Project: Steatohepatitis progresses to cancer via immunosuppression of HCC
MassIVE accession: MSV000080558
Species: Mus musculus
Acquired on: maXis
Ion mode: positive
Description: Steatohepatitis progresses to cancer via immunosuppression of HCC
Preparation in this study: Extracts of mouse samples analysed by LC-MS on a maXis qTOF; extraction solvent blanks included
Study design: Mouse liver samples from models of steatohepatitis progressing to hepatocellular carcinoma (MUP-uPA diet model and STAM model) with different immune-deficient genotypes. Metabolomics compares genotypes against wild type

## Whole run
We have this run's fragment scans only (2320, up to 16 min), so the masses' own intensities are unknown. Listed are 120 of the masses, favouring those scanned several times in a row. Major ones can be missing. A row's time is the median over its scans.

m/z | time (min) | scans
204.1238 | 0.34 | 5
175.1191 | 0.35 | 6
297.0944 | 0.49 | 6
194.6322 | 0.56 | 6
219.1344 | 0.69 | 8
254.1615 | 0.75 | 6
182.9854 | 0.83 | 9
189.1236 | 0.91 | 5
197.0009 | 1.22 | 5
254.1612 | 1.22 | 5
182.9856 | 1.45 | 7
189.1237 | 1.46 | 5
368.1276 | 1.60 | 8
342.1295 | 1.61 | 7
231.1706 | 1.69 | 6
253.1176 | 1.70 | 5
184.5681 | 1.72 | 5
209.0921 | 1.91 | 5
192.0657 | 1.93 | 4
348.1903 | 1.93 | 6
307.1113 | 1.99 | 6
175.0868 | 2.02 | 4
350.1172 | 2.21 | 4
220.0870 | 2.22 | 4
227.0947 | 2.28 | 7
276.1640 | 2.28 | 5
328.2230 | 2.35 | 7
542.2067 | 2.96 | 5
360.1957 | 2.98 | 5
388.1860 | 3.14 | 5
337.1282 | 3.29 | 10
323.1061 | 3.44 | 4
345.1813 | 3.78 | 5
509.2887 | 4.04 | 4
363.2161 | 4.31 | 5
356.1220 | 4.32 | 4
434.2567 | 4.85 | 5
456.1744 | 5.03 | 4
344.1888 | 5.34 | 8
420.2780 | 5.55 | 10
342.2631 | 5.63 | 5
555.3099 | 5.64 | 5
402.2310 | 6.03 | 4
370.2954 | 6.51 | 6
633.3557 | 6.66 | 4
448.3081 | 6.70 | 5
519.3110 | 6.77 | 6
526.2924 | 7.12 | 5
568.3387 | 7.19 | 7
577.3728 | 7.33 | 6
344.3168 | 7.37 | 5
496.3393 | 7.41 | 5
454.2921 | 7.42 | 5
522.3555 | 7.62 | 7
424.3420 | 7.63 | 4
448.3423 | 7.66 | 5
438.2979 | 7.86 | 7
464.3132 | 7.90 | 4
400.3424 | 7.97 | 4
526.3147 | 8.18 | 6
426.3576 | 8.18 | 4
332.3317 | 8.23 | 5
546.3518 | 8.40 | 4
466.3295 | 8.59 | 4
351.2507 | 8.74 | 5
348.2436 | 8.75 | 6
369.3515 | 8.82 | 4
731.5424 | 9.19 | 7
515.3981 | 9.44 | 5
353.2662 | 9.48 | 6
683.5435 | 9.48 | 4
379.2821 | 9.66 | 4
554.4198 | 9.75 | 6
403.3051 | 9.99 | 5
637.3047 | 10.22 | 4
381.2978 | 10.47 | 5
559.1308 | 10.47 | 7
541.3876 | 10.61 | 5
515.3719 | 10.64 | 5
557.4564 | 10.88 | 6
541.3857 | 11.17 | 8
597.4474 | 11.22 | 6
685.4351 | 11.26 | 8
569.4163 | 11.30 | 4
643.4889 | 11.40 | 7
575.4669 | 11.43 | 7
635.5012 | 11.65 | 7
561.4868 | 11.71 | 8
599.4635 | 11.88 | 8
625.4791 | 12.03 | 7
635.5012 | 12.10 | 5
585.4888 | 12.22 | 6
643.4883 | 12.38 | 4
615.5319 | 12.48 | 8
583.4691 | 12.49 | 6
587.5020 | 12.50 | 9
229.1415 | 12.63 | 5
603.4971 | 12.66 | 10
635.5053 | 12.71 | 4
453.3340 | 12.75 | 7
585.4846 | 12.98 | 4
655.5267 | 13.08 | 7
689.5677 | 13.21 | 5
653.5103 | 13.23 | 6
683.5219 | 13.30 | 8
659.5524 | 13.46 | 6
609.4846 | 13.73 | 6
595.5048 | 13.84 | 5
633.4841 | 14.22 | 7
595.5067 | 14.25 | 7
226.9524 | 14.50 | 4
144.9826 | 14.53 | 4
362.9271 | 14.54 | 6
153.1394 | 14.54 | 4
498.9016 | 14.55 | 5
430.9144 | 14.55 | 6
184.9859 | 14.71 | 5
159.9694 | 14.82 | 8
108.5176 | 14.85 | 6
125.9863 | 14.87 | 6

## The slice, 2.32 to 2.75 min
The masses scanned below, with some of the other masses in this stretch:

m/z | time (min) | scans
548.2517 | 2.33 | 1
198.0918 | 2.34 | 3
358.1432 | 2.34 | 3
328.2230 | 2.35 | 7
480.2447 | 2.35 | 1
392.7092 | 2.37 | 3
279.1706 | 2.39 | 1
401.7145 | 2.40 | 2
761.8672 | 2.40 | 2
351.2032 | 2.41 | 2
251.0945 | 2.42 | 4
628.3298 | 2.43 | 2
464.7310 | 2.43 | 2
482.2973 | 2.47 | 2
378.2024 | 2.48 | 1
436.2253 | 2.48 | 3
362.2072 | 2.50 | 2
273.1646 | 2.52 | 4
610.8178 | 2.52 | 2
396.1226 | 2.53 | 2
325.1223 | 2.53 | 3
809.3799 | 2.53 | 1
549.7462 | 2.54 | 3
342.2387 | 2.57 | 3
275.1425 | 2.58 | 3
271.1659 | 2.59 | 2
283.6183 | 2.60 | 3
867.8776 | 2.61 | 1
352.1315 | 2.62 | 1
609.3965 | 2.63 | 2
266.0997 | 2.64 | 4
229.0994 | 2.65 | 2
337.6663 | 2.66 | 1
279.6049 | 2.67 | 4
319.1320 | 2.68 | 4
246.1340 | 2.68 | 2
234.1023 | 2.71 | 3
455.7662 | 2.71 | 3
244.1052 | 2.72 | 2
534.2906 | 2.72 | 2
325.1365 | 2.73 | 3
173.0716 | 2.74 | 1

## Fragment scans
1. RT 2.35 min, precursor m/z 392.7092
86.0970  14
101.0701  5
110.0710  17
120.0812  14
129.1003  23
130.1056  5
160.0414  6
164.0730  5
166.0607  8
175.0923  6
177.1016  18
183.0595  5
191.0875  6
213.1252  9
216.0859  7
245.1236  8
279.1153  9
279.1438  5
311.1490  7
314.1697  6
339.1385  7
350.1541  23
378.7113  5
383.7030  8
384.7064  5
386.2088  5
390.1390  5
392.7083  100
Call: By mass alone: 120.0812 C8H10N+, 101.0701 C4H9N2O+, 86.0970 C5H12N+.

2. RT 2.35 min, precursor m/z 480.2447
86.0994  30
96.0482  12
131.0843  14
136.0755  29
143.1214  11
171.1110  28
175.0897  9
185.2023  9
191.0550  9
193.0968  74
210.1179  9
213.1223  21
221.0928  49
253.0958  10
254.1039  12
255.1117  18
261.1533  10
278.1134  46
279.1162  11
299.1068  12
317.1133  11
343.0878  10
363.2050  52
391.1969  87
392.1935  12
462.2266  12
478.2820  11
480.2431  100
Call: Best ion formula, uncertain: C22H34N5O7+. This scan alone may not settle the call. Confidence 0.70.
Fragment ions:
131.0843 C10H11+
136.0755 C8H10NO+
185.2023 C11H25N2+
193.0968 C10H13N2O2+
210.1179 C5H16N5O4+
213.1223 C10H17N2O3+
221.0928 C11H13N2O3+
253.0958 C15H13N2O2+
255.1117 C15H15N2O2+
261.1533 C10H21N4O4+
278.1134 C13H16N3O4+
317.1133 C16H17N2O5+
391.1969 C19H27N4O5+ (loss of C3H7NO2)
392.1935 C18H26N5O5+ (loss of C4H8O2)
480.2431 C22H34N5O7+ precursor

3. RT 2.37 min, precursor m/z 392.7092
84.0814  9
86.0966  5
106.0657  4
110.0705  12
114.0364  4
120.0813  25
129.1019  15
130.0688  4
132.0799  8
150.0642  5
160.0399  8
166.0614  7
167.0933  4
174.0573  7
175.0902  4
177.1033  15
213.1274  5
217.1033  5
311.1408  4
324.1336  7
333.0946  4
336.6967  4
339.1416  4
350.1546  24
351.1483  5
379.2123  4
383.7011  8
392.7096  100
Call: By mass alone: 120.0813 C8H10N+, 106.0657 C7H8N+, 86.0966 C5H12N+, 84.0814 C5H10N+.

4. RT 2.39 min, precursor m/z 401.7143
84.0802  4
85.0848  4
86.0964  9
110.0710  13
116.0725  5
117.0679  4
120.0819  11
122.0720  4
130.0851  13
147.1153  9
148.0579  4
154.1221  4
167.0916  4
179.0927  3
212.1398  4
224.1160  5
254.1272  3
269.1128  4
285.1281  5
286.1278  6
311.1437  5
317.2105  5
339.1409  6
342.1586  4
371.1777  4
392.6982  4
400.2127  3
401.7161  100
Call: By mass alone: 86.0964 C5H12N+, 84.0802 C5H10N+.

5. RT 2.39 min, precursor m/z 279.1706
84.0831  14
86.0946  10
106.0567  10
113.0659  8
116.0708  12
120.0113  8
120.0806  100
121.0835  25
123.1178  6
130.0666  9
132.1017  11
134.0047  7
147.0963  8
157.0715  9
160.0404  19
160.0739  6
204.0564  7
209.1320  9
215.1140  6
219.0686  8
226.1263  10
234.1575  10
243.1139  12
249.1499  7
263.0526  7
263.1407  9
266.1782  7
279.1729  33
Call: C15H23N2O3+; most likely C15H22N2O3 as [M+H]+. No structure assigned. Confidence 0.91.
Fragment ions:
116.0708 C5H10NO2+
120.0806 C8H10N+
123.1178 C9H15+
130.0666 C9H8N+
132.1017 C6H14NO2+
160.0739 C10H10NO+
263.1407 C14H19N2O3+ (loss of CH4)
279.1729 C15H23N2O3+ precursor

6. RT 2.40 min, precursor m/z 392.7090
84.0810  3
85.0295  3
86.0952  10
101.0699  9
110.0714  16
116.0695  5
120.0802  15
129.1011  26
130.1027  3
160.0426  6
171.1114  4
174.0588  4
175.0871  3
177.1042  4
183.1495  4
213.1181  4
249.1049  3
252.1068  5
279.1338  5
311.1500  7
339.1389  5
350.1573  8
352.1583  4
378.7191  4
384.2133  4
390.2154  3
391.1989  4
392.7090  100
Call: By mass alone: 116.0695 C5H10NO2+, 101.0699 C4H9N2O+, 86.0952 C5H12N+, 85.0295 C4H5O2+, 84.0810 C5H10N+.

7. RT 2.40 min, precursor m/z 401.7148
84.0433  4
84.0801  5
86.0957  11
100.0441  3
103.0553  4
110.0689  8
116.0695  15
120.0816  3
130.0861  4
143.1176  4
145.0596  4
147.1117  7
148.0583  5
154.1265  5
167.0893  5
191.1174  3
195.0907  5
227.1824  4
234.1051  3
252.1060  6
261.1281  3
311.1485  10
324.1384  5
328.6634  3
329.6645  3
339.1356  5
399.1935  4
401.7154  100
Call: By mass alone: 145.0596 C5H9N2O3+, 116.0695 C5H10NO2+, 86.0957 C5H12N+, 84.0801 C5H10N+.

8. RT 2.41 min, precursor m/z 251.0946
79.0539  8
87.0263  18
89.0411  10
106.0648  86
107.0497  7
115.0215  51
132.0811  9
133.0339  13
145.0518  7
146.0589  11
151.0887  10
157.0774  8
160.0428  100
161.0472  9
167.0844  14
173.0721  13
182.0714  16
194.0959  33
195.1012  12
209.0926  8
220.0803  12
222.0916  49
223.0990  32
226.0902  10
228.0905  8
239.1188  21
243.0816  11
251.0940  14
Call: Neutral losses: CO to 223.0990. By mass alone: 132.0811 C9H10N+.

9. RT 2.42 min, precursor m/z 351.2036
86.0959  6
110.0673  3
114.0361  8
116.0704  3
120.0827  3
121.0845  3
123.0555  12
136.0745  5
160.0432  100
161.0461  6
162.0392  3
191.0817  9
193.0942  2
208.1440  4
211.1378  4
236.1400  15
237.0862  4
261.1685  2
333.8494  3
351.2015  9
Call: Best ion formula, uncertain: C17H27N4O4+. This scan alone may not settle the call. Much of the strong signal is not assigned to this ion.

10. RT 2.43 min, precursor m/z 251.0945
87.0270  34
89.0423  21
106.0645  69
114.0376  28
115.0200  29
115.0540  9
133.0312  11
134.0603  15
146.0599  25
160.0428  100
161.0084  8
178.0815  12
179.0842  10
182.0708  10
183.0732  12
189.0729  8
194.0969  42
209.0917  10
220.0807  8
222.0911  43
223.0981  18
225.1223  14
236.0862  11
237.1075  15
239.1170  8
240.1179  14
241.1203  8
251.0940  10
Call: Neutral losses: CO to 223.0981, C6H10O5 to 89.0423. Formula candidates: C11H15N4OS+, score 0.18.

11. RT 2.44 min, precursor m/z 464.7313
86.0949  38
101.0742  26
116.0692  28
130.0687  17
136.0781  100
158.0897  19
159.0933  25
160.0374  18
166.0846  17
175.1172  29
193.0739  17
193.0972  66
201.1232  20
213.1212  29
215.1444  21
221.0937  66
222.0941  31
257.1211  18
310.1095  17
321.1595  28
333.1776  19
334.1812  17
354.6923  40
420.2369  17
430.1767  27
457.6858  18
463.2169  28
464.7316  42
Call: By mass alone: 116.0692 C5H10NO2+, 86.0949 C5H12N+.

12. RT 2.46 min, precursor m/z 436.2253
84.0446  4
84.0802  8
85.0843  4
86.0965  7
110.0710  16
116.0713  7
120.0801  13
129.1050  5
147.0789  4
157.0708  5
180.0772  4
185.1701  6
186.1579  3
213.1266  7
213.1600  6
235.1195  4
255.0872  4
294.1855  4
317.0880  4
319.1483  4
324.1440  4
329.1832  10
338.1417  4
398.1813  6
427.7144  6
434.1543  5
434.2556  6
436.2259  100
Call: By mass alone: 116.0713 C5H10NO2+, 86.0965 C5H12N+, 84.0802 C5H10N+, 84.0446 C4H6NO+.

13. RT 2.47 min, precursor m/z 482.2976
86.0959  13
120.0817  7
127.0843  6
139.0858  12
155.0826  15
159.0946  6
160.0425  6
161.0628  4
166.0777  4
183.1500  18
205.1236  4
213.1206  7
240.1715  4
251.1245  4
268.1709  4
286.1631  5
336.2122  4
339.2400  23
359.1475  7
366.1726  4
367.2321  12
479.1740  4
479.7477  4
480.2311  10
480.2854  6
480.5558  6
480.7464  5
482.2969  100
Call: C23H40N5O6+; most likely C23H39N5O6 as [M+H]+. No structure assigned. This scan alone may not settle the call. Confidence 0.92.
Fragment ions:
86.0959 C5H12N+
120.0817 C8H10N+
139.0858 C7H11N2O+
155.0826 C7H11N2O2+
183.1500 C10H19N2O+
205.1236 C13H17O2+
213.1206 C5H17N4O5+
240.1715 C12H22N3O2+
251.1245 C9H19N2O6+
286.1631 C14H24NO5+
336.2122 C14H30N3O6+
367.2321 C18H31N4O4+
482.2969 C23H40N5O6+ precursor

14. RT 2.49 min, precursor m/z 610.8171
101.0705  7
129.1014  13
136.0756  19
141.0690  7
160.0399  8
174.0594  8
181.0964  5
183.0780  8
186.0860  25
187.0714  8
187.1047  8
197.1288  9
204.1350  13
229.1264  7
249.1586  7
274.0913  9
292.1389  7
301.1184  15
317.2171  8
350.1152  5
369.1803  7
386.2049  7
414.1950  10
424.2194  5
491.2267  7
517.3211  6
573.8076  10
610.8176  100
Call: By mass alone: 101.0705 C4H9N2O+.

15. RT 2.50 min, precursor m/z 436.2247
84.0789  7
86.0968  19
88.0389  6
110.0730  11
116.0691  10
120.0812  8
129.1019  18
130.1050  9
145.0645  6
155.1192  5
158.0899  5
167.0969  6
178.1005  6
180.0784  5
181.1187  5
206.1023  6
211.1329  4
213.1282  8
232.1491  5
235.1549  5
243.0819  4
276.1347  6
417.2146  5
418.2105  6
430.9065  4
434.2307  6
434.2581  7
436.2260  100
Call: Best formula C23H26FN7O as [M+H]+; not identified further.
Fragment ions:
86.0968 C5H12N+
129.1019 C6H13N2O+
155.1192 C8H15N2O+
167.0969 C9H12FN2+
178.1005 C11H13FN+
206.1023 C9H12N5O+
211.1329 C10H16FN4+
213.1282 C15H17O+
232.1491 C15H19FN+
235.1549 C12H19N4O+
243.0819 C18H11O+
276.1347 C12H15FN7+
418.2105 C23H25FN7+ (loss of H2O)
436.2260 C23H27FN7O+ precursor

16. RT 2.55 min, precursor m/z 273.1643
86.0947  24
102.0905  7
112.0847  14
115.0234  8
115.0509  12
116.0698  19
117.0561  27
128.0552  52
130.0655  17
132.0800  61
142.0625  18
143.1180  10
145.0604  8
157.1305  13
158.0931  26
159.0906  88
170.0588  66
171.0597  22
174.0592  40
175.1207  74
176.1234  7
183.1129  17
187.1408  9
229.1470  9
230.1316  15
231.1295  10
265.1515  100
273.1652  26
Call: By mass alone: 116.0698 C5H10NO2+, 86.0947 C5H12N+.

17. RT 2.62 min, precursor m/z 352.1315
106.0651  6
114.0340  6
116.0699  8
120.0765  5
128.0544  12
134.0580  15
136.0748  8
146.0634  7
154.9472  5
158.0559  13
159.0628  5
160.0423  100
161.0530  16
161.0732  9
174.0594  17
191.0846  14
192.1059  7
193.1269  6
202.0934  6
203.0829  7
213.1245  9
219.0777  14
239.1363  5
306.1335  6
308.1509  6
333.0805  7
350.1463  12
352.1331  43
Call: Best ion formula, uncertain: C16H22N3O4S+. Confidence 0.55.
Ranked candidates for C16H21N3O4S [M+H]+:
Epicillin, CC1(C)SC2C(NC(=O)C(N)C3=CCC=CC3)C(=O)N2C1C(=O)O, p=46%
none of these, p=54%
Fragment ions:
106.0651 C7H8N+
116.0699 C5H10NO2+
120.0765 C3H10N3O2+
128.0544 C6H10NS+
136.0748 C8H10NO+
146.0634 C6H12NOS+
158.0559 C5H8N3O3+
160.0423 C6H10NO2S+
161.0732 C6H13N2OS+
174.0594 C7H12NO2S+
192.1059 C8H18NO2S+
213.1245 C10H17N2O3+
239.1363 C12H19N2O3+
352.1331 C16H22N3O4S+ precursor

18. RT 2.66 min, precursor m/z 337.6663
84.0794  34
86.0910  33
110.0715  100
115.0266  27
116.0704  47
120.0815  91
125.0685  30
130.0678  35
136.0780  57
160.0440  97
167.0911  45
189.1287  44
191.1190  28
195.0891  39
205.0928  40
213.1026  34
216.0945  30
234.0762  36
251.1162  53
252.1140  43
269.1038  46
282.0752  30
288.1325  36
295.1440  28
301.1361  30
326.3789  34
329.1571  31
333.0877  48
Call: By mass alone: 116.0704 C5H10NO2+, 84.0794 C5H10N+.

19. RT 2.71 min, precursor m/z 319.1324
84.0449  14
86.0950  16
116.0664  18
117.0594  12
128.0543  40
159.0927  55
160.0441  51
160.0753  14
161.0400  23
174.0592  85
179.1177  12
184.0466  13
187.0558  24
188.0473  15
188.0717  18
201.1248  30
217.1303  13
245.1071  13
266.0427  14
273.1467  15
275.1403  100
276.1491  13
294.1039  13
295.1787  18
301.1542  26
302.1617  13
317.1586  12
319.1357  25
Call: C13H23N2O5S+; most likely C13H22N2O5S as [M+H]+. No structure assigned. This scan alone may not settle the call. Confidence 0.86.
Fragment ions:
84.0449 C4H6NO+
86.0950 C5H12N+
128.0543 C6H10NS+
159.0927 C10H11N2+
160.0441 C6H10NO2S+
160.0753 C10H10NO+
174.0592 C7H12NO2S+
179.1177 C10H15N2O+
187.0558 C12H11S+
201.1248 C9H17N2O3+
273.1467 C12H21N2O5+ (loss of CH2S)
275.1403 C12H23N2O3S+ (loss of CO2)
319.1357 C13H23N2O5S+ precursor

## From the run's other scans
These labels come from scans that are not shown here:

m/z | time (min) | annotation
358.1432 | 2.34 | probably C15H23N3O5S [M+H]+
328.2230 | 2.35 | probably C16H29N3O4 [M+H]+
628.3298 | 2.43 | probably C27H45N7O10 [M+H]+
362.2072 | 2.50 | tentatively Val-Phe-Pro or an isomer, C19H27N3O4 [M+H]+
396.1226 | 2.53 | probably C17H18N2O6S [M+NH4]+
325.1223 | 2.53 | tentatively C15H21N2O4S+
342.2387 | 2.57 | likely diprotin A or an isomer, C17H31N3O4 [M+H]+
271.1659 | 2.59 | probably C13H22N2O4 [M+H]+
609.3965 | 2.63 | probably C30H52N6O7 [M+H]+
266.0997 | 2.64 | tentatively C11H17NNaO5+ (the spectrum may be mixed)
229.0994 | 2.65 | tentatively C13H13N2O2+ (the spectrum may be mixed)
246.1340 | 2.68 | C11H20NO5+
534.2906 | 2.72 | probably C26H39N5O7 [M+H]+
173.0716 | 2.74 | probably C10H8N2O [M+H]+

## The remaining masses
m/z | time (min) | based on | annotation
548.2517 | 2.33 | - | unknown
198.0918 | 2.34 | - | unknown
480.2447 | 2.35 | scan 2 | tentatively C22H34N5O7+
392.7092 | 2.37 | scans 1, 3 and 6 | unknown
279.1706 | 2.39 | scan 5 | probably C15H22N2O3 [M+H]+
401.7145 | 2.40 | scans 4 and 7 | unknown
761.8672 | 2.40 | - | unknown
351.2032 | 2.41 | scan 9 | tentatively C17H27N4O4+ (the spectrum may be mixed)
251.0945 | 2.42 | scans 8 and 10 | unknown
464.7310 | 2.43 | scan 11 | unknown
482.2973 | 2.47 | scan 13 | probably C23H39N5O6 [M+H]+
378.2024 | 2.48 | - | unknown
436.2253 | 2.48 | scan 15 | probably C23H26FN7O [M+H]+
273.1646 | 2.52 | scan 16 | unknown
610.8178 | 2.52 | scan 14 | unknown
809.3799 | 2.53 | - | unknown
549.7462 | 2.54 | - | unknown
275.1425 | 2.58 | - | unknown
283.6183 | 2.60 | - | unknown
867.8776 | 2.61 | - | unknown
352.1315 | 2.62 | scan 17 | tentatively C16H22N3O4S+
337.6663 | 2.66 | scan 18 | unknown
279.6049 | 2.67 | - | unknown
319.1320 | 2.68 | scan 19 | probably C13H22N2O5S [M+H]+
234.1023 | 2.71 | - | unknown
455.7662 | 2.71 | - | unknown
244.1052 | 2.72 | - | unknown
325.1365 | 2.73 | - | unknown